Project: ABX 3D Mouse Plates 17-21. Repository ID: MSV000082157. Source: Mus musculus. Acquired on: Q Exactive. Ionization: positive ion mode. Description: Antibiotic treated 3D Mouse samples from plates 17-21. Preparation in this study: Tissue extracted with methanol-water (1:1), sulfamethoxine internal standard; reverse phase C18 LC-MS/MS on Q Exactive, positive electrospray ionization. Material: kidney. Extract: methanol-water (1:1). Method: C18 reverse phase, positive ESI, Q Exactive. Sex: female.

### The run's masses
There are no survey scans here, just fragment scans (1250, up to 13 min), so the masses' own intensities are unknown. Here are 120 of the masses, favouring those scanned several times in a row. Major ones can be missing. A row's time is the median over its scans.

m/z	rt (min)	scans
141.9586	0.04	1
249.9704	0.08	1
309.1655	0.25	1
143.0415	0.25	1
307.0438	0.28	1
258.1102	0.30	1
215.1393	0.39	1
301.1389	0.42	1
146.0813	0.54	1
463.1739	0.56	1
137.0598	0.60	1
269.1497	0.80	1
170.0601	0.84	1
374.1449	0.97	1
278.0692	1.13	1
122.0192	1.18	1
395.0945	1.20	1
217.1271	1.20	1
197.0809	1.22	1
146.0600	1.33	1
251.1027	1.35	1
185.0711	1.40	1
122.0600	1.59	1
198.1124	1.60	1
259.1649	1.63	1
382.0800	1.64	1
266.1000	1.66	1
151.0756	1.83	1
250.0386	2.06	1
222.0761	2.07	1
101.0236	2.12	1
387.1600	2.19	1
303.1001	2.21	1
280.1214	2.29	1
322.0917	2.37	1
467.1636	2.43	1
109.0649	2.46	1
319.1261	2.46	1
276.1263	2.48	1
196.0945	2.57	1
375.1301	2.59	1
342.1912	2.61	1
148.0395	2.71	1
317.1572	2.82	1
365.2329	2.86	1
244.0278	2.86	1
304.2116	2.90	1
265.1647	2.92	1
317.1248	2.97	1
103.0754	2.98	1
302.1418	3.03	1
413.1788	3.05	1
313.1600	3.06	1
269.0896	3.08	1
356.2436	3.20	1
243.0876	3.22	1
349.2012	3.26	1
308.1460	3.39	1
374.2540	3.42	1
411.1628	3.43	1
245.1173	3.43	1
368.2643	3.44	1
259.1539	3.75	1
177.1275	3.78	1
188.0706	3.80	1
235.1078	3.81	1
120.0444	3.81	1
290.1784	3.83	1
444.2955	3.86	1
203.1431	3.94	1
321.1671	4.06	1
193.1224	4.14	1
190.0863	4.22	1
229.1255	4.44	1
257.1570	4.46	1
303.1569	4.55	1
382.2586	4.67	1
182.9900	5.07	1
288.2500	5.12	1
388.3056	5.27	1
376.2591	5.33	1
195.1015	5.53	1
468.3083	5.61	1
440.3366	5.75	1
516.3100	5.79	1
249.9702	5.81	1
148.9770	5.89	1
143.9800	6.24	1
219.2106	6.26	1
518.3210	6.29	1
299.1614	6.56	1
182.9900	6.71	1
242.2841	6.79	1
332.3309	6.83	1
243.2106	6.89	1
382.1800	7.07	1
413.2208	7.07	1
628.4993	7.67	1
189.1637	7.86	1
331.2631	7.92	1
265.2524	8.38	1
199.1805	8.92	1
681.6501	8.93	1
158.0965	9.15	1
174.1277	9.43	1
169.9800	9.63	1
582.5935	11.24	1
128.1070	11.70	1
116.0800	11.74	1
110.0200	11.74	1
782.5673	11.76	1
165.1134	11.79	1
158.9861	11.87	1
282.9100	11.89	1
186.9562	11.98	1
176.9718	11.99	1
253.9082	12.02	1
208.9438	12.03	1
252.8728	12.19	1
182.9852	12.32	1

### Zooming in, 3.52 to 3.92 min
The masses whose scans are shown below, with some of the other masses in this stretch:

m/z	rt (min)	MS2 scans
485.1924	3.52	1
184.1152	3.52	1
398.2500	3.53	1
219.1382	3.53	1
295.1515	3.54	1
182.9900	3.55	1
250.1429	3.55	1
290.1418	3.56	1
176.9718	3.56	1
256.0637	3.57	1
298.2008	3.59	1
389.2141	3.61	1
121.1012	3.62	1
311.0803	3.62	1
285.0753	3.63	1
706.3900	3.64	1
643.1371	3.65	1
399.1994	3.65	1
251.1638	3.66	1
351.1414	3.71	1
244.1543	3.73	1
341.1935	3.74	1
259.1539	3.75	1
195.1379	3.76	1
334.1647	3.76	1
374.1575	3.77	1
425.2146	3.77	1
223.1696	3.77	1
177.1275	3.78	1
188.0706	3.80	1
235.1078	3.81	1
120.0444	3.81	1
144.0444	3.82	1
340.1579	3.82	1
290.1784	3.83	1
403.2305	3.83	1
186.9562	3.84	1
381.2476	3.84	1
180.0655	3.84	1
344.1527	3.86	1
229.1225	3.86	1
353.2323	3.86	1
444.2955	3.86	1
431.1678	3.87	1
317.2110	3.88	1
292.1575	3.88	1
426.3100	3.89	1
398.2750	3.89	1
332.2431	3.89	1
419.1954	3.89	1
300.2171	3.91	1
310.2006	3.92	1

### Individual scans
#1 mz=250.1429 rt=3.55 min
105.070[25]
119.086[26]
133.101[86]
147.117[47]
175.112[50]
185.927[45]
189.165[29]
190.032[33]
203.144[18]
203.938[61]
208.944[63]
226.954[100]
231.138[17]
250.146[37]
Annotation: Best ion formula, uncertain: C14H20NO3+.

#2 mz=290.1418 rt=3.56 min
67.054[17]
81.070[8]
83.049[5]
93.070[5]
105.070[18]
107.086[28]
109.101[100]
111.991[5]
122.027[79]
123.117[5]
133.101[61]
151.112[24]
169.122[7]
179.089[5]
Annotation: Likely formula C13H23NO4S ([M+H]+, ion C13H24NO4S+). Confidence 0.94. Likely class: Carboxylic acids and derivatives.
Fragment ions: 67.054 C5H7+ | 81.070 C6H9+ | 83.049 C5H7O+ | 93.070 C7H9+ | 105.070 C8H9+ | 107.086 C8H11+ | 109.101 C8H13+ | 122.027 C3H8NO2S+ | 123.117 C9H15+ | 133.101 C10H13+ | 151.112 C10H15O+ | 169.122 C10H17O2+ | 179.089 C11H15S+

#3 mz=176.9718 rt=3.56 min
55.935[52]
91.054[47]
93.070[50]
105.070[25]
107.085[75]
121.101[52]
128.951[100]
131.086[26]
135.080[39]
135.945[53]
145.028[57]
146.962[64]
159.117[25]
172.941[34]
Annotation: Reads as inorganic or metal-containing ion. A better scan would help confirm this. Confidence 0.78.

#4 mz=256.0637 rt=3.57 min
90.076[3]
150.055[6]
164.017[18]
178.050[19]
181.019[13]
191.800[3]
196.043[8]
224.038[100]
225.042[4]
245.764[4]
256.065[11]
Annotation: Likely formula C11H13NO4S ([M+H]+, ion C11H14NO4S+). Confidence 0.94.
Fragment ions: 150.055 C8H8NO2+ | 164.017 C8H6NOS+ | 178.050 C9H8NO3+ | 181.019 C8H7NO2S+• | 196.043 C9H10NO2S+ | 224.038 C10H10NO3S+ | 256.065 C11H14NO4S+ precursor

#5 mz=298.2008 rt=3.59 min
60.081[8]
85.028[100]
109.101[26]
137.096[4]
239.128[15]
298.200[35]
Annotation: Fragments are those of a acylcarnitine. Mass fits CAR 9:2, C16H27NO4, as [M+H]+.
Fragment ions: 60.081 C3H10N+ | 85.028 C4H5O2+ | 109.101 C8H13+ | 239.128 C13H19O4+ | 298.200 C16H28NO4+ precursor

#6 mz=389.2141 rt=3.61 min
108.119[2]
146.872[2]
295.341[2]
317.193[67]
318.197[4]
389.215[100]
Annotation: Candidate ion formulas, none certain: C23H33O3S+ 0.69.

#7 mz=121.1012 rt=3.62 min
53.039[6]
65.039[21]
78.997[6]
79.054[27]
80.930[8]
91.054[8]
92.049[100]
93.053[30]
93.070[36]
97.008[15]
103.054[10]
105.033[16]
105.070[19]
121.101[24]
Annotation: Composition C9H13+; not identified further. A better scan would help confirm this.

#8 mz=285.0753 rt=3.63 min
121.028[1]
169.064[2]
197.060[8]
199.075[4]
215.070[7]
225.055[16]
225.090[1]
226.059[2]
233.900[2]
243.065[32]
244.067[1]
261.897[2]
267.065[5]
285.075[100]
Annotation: Best ion formula, uncertain: C16H13O5+. Confidence 0.59.
Fragment ions: 169.064 C12H9O+ | 197.060 C13H9O2+ | 199.075 C13H11O2+ | 215.070 C13H11O3+ | 225.055 C14H9O3+ | 243.065 C14H11O4+ | 267.065 C16H11O4+ | 285.075 C16H13O5+ precursor

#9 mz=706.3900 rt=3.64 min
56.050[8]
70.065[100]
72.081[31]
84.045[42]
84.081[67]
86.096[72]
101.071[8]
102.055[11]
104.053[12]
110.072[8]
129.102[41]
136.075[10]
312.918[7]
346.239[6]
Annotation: Fragments with one fitting formula: 102.055 C4H8NO2+, 101.071 C4H9N2O+, 86.096 C5H12N+, 84.081 C5H10N+, 84.045 C4H6NO+, 72.081 C4H10N+, 70.065 C4H8N+, 56.050 C3H6N+.

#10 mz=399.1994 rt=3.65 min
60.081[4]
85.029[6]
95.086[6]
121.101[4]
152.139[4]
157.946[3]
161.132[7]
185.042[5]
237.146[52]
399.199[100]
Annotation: Best ion formula, uncertain: C18H32NaO8+. Confidence 0.84.
Fragment ions: 85.029 C4H5O2+ | 95.086 C7H11+ | 121.101 C9H13+ | 161.132 C12H17+ | 185.042 C6H10NaO5+ | 237.146 C12H22NaO3+ | 399.199 C18H32NaO8+ precursor

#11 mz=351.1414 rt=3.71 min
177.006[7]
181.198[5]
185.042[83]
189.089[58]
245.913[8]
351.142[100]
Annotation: Composition C16H24NaO7+; not identified further. Confidence 0.96.
Fragment ions: 185.042 C6H10NaO5+ | 189.089 C10H14NaO2+ | 351.142 C16H24NaO7+ precursor
Chance of each structure for C16H24O7 [M+Na]+: 0.13 Perilloside B, C=C(C)C1CC=C(C(=O)OC2OC(CO)C(O)C(O)C2O)CC1 | 0.06 CC1=C(C(=O)OC2OC(CO)C(O)C(O)C2O)C(C)(C)CC=C1 | 0.81 other

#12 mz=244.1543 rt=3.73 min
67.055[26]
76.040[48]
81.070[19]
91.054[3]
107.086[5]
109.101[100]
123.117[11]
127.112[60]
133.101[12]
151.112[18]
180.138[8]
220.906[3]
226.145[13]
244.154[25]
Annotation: Composition C12H22NO4+; not identified further. Confidence 1.00. Likely class: Carboxylic acids and derivatives.
Fragment ions: 67.055 C5H7+ | 76.040 C2H6NO2+ | 81.070 C6H9+ | 107.086 C8H11+ | 109.101 C8H13+ | 123.117 C9H15+ | 127.112 C8H15O+ | 133.101 C10H13+ | 151.112 C10H15O+ | 180.138 C11H18NO+ | 226.145 C12H20NO3+ | 244.154 C12H22NO4+ precursor

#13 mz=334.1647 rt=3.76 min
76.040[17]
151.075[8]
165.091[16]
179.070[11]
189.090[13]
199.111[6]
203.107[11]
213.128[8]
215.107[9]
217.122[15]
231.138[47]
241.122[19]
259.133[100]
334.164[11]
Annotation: Likely formula C18H23NO5 ([M+H]+, ion C18H24NO5+). Confidence 0.74. Likely class: Carboxylic acids and derivatives.
Fragment ions: 76.040 C2H6NO2+ | 151.075 C9H11O2+ | 165.091 C10H13O2+ | 179.070 C10H11O3+ | 189.090 C12H13O2+ | 199.111 C14H15O+ | 203.107 C13H15O2+ | 213.128 C15H17O+ | 215.107 C14H15O2+ | 217.122 C14H17O2+ | 231.138 C15H19O2+ | 241.122 C16H17O2+ | 259.133 C16H19O3+ | 334.164 C18H24NO5+ precursor

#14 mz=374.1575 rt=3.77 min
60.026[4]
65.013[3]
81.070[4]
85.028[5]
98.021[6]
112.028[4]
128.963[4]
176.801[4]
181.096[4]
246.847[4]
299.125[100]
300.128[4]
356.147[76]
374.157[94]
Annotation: Composition C18H25NNaO6+; not identified further. Confidence 0.93.
Fragment ions: 85.028 C4H5O2+ | 98.021 C2H5NNaO2+ | 299.125 C16H20NaO4+ | 356.147 C18H23NNaO5+ | 374.157 C18H25NNaO6+ precursor

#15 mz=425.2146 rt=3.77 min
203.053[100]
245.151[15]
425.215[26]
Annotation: Composition C20H34NaO8+; not identified further. Confidence 0.96.
Fragment ions: 203.053 C6H12NaO6+ | 245.151 C14H22NaO2+ | 425.215 C20H34NaO8+ precursor

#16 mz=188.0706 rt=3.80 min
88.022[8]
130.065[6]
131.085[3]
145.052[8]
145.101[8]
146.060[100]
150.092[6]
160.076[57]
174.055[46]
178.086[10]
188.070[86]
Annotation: Composition C11H10NO2+; not identified further. Confidence 0.99.
Fragment ions: 130.065 C9H8N+ | 146.060 C9H8NO+ | 160.076 C10H10NO+ | 174.055 C10H8NO2+ | 188.070 C11H10NO2+ precursor

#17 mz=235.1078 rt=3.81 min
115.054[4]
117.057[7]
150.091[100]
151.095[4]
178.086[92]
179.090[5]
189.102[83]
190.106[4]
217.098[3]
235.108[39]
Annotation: Likely formula C12H14N2O3 ([M+H]+, ion C12H15N2O3+). Confidence 0.98.
Fragment ions: 150.091 C9H12NO+ | 178.086 C10H12NO2+ | 189.102 C11H13N2O+ | 235.108 C12H15N2O3+ precursor
Chance of each structure for C12H14N2O3 [M+H]+: 0.15 C=CCCc1ccc(C(=O)NCC(=O)O)nc1 (in silico) | 0.85 other

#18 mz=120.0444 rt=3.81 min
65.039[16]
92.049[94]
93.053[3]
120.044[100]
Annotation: [M+H-H2O]+ of C7H7NO2, probably 2-Aminobenzoic acid, Nc1ccccc1C(=O)O. Confidence 0.74.
Fragment ions: 65.039 C5H5+ | 92.049 C6H6N+ | 120.044 C7H6NO+ precursor
Chance of each structure for C7H7NO2 [M+H-H2O]+: 0.74 2-Aminobenzoic acid, Nc1ccccc1C(=O)O | 0.26 other

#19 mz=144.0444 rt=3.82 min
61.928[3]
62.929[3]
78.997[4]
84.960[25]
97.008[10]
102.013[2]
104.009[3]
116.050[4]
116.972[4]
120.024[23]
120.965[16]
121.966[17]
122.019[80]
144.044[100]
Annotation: Best ion formula, uncertain: C9H6NO+. The call may need more than this one scan. Some main peaks are unassigned, so the spectrum may be mixed.

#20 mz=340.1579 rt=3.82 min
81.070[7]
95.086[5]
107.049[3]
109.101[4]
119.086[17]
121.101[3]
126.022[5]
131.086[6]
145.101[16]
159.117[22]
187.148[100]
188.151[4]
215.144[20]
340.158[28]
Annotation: Composition C17H26NO4S+; not identified further. Confidence 0.98.
Fragment ions: 81.070 C6H9+ | 95.086 C7H11+ | 119.086 C9H11+ | 126.022 C2H8NO3S+ | 131.086 C10H11+ | 145.101 C11H13+ | 159.117 C12H15+ | 187.148 C14H19+ | 215.144 C15H19O+ | 340.158 C17H26NO4S+ precursor

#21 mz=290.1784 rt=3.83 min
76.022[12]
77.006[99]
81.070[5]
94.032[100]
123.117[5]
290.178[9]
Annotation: Best ion formula, uncertain: C14H28NO3S+. The call may need more than this one scan. Confidence 0.58.
Fragment ions: 77.006 C2H5OS+ | 81.070 C6H9+ | 123.117 C9H15+ | 290.178 C14H28NO3S+ precursor

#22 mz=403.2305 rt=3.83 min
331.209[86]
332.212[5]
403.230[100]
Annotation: Best ion formula, uncertain: C18H36NaO8+. Confidence 0.81.
Fragment ions: 331.209 C15H32NaO6+ | 403.230 C18H36NaO8+ precursor

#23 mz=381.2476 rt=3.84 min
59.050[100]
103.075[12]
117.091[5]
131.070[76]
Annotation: Likely formula C18H36O8 ([M+H]+, ion C18H37O8+). Confidence 0.96.
Fragment ions: 59.050 C3H7O+ | 103.075 C5H11O2+ | 117.091 C6H13O2+ | 131.070 C6H11O3+
Chance of each structure for C18H36O8 [M+H]+: 0.18 CC(O)COC(C)COC(C)COC(C)COC(C)COC(C)C(=O)O (in silico) | 0.05 CC(O)COC(C)COC(C)COC(C)C(=O)OC(C)COC(C)CO | 0.03 CC(O)COC(C)COC(C)COC(C)COC(C)COCCC(=O)O | 0.74 other

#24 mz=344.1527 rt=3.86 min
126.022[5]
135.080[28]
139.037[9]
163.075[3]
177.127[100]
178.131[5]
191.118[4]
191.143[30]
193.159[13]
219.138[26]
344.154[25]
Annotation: Candidate ion formulas, none certain: C16H26NO5S+ 0.43.

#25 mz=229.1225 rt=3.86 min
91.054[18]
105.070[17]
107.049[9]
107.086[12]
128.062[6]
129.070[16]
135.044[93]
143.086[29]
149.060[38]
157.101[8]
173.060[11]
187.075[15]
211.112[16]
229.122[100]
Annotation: Composition C15H17O2+; not identified further. Confidence 0.99.
Fragment ions: 91.054 C7H7+ | 105.070 C8H9+ | 107.049 C7H7O+ | 107.086 C8H11+ | 129.070 C10H9+ | 135.044 C8H7O2+ | 143.086 C11H11+ | 149.060 C9H9O2+ | 157.101 C12H13+ | 173.060 C11H9O2+ | 187.075 C12H11O2+ | 211.112 C15H15O+ | 229.122 C15H17O2+ precursor

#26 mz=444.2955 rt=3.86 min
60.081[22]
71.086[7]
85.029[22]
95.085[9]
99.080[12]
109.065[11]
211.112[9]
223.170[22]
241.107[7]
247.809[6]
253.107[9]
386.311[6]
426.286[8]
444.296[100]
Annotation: Best ion formula, uncertain: C23H42NO7+. Confidence 0.74.
Fragment ions: 60.081 C3H10N+ | 71.086 C5H11+ | 85.029 C4H5O2+ | 95.085 C7H11+ | 99.080 C6H11O+ | 109.065 C7H9O+ | 211.112 C15H15O+ | 223.170 C14H23O2+ | 241.107 C12H17O5+ | 426.286 C23H40NO6+ | 444.296 C23H42NO7+ precursor

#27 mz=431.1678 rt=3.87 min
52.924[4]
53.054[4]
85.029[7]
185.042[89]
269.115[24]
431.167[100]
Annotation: Composition C21H28NaO8+; not identified further. Confidence 0.97.
Fragment ions: 85.029 C4H5O2+ | 185.042 C6H10NaO5+ | 269.115 C15H18NaO3+ | 431.167 C21H28NaO8+ precursor

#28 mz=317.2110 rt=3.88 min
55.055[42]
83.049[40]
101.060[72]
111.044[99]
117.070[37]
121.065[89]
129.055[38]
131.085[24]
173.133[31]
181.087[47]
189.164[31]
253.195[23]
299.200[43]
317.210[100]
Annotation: Composition C20H29O3+; not identified further. Confidence 1.00.
Fragment ions: 55.055 C4H7+ | 83.049 C5H7O+ | 101.060 C5H9O2+ | 111.044 C6H7O2+ | 117.070 C9H9+ | 121.065 C8H9O+ | 129.055 C6H9O3+ | 131.085 C10H11+ | 173.133 C13H17+ | 181.087 C10H13O3+ | 189.164 C14H21+ | 253.195 C19H25+ | 299.200 C20H27O2+ | 317.210 C20H29O3+ precursor

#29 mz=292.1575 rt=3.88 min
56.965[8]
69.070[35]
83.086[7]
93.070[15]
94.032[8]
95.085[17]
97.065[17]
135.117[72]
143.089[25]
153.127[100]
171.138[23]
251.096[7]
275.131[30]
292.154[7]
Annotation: Composition C13H26NO4S+; not identified further. Confidence 0.99.
Fragment ions: 69.070 C5H9+ | 83.086 C6H11+ | 93.070 C7H9+ | 94.032 C2H8NOS+ | 95.085 C7H11+ | 97.065 C6H9O+ | 135.117 C10H15+ | 143.089 C8H15S+ | 153.127 C10H17O+ | 171.138 C10H19O2+ | 275.131 C13H23O4S+ | 292.154 C13H26NO4S+ precursor

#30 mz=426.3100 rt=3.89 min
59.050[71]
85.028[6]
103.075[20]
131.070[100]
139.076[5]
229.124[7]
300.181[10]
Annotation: Fragments with one fitting formula: 139.076 C8H11O2+, 131.070 C6H11O3+, 103.075 C5H11O2+, 85.028 C4H5O2+, 59.050 C3H7O+.

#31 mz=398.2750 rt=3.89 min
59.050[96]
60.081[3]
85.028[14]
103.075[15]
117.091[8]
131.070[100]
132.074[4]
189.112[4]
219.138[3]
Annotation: Comes out with scan 23, and together they fit one molecule, C18H36O8, as [M+H]+ there and [M+NH4]+ here. That would make the ion C18H40NO8+.
Fragment ions: 59.050 C3H7O+ | 85.028 C4H5O2+ | 103.075 C5H11O2+ | 117.091 C6H13O2+ | 131.070 C6H11O3+ | 189.112 C9H17O4+
Chance of each structure for C18H36O8 [M+NH4]+: 0.20 CC(O)COC(C)COC(C)COC(C)COC(C)COC(C)C(=O)O (in silico) | 0.03 CC(O)COC(C)COC(C)COC(C)C(=O)OC(C)COC(C)CO | 0.77 other

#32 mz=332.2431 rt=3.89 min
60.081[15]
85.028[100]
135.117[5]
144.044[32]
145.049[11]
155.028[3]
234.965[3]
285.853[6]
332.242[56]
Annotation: Level 3: CAR 10:0;O | C17H33NO5 | [M+H]+.
Fragment ions: 60.081 C3H10N+ | 85.028 C4H5O2+ | 135.117 C10H15+ | 332.242 C17H34NO5+ precursor

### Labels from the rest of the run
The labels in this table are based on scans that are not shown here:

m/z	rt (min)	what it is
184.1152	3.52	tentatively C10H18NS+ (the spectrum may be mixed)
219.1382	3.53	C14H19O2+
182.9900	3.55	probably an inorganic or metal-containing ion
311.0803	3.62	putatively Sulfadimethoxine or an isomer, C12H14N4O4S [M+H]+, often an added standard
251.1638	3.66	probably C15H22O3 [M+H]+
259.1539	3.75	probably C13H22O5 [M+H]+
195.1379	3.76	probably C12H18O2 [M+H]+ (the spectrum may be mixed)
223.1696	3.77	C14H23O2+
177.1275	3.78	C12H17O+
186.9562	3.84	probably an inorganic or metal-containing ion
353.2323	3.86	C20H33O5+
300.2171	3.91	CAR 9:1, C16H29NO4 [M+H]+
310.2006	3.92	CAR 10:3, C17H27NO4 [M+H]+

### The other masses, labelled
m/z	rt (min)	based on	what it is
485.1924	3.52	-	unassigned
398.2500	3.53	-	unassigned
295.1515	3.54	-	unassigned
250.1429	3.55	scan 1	tentatively C14H20NO3+
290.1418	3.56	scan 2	probably C13H23NO4S [M+H]+
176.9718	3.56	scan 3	probably an inorganic or metal-containing ion
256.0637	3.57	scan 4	probably C11H13NO4S [M+H]+
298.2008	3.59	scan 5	CAR 9:2, C16H27NO4 [M+H]+
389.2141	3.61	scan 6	unassigned
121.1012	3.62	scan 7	probably C9H13+
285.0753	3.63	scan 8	tentatively C16H13O5+
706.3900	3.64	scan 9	unassigned
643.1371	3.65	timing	probably [2M+Na]+ of the molecule that gives 311.0803 (putatively Sulfadimethoxine or an isomer), often an added standard
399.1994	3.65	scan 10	tentatively C18H32NaO8+
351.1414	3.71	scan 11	C16H24NaO7+
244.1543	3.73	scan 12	C12H22NO4+
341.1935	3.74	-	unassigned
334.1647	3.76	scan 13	probably C18H23NO5 [M+H]+
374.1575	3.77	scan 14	C18H25NNaO6+
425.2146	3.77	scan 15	C20H34NaO8+
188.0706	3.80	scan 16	C11H10NO2+
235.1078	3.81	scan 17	probably C12H14N2O3 [M+H]+
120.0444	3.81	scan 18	likely 2-Aminobenzoic acid, C7H7NO2 [M+H-H2O]+
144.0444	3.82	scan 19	tentatively C9H6NO+ (the spectrum may be mixed)
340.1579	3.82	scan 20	C17H26NO4S+
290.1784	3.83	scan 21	tentatively C14H28NO3S+
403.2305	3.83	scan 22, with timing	probably [M+Na]+ of the molecule that gives 381.2476 (C18H36O8)
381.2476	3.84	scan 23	probably C18H36O8 [M+H]+
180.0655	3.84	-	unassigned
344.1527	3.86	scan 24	unassigned
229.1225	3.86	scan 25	C15H17O2+
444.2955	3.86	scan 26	tentatively C23H42NO7+
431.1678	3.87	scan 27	C21H28NaO8+
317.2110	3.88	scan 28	C20H29O3+
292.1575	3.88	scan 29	C13H26NO4S+
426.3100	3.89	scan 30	unassigned
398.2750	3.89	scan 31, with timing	probably [M+NH4]+ of the molecule that gives 381.2476 (C18H36O8)
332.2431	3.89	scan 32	CAR 10:0;O, C17H33NO5 [M+H]+
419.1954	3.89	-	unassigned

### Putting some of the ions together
- At 3.62 min, 2 masses probably come from one molecule, putatively Sulfadimethoxine or an isomer (C12H14N4O4S), often an added standard: 311.0803 [M+H]+ and 643.1371 [2M+Na]+.
- At 3.84 min, 3 masses probably come from one molecule, C18H36O8: 381.2476 [M+H]+, 403.2305 [M+Na]+ and 398.2750 [M+NH4]+.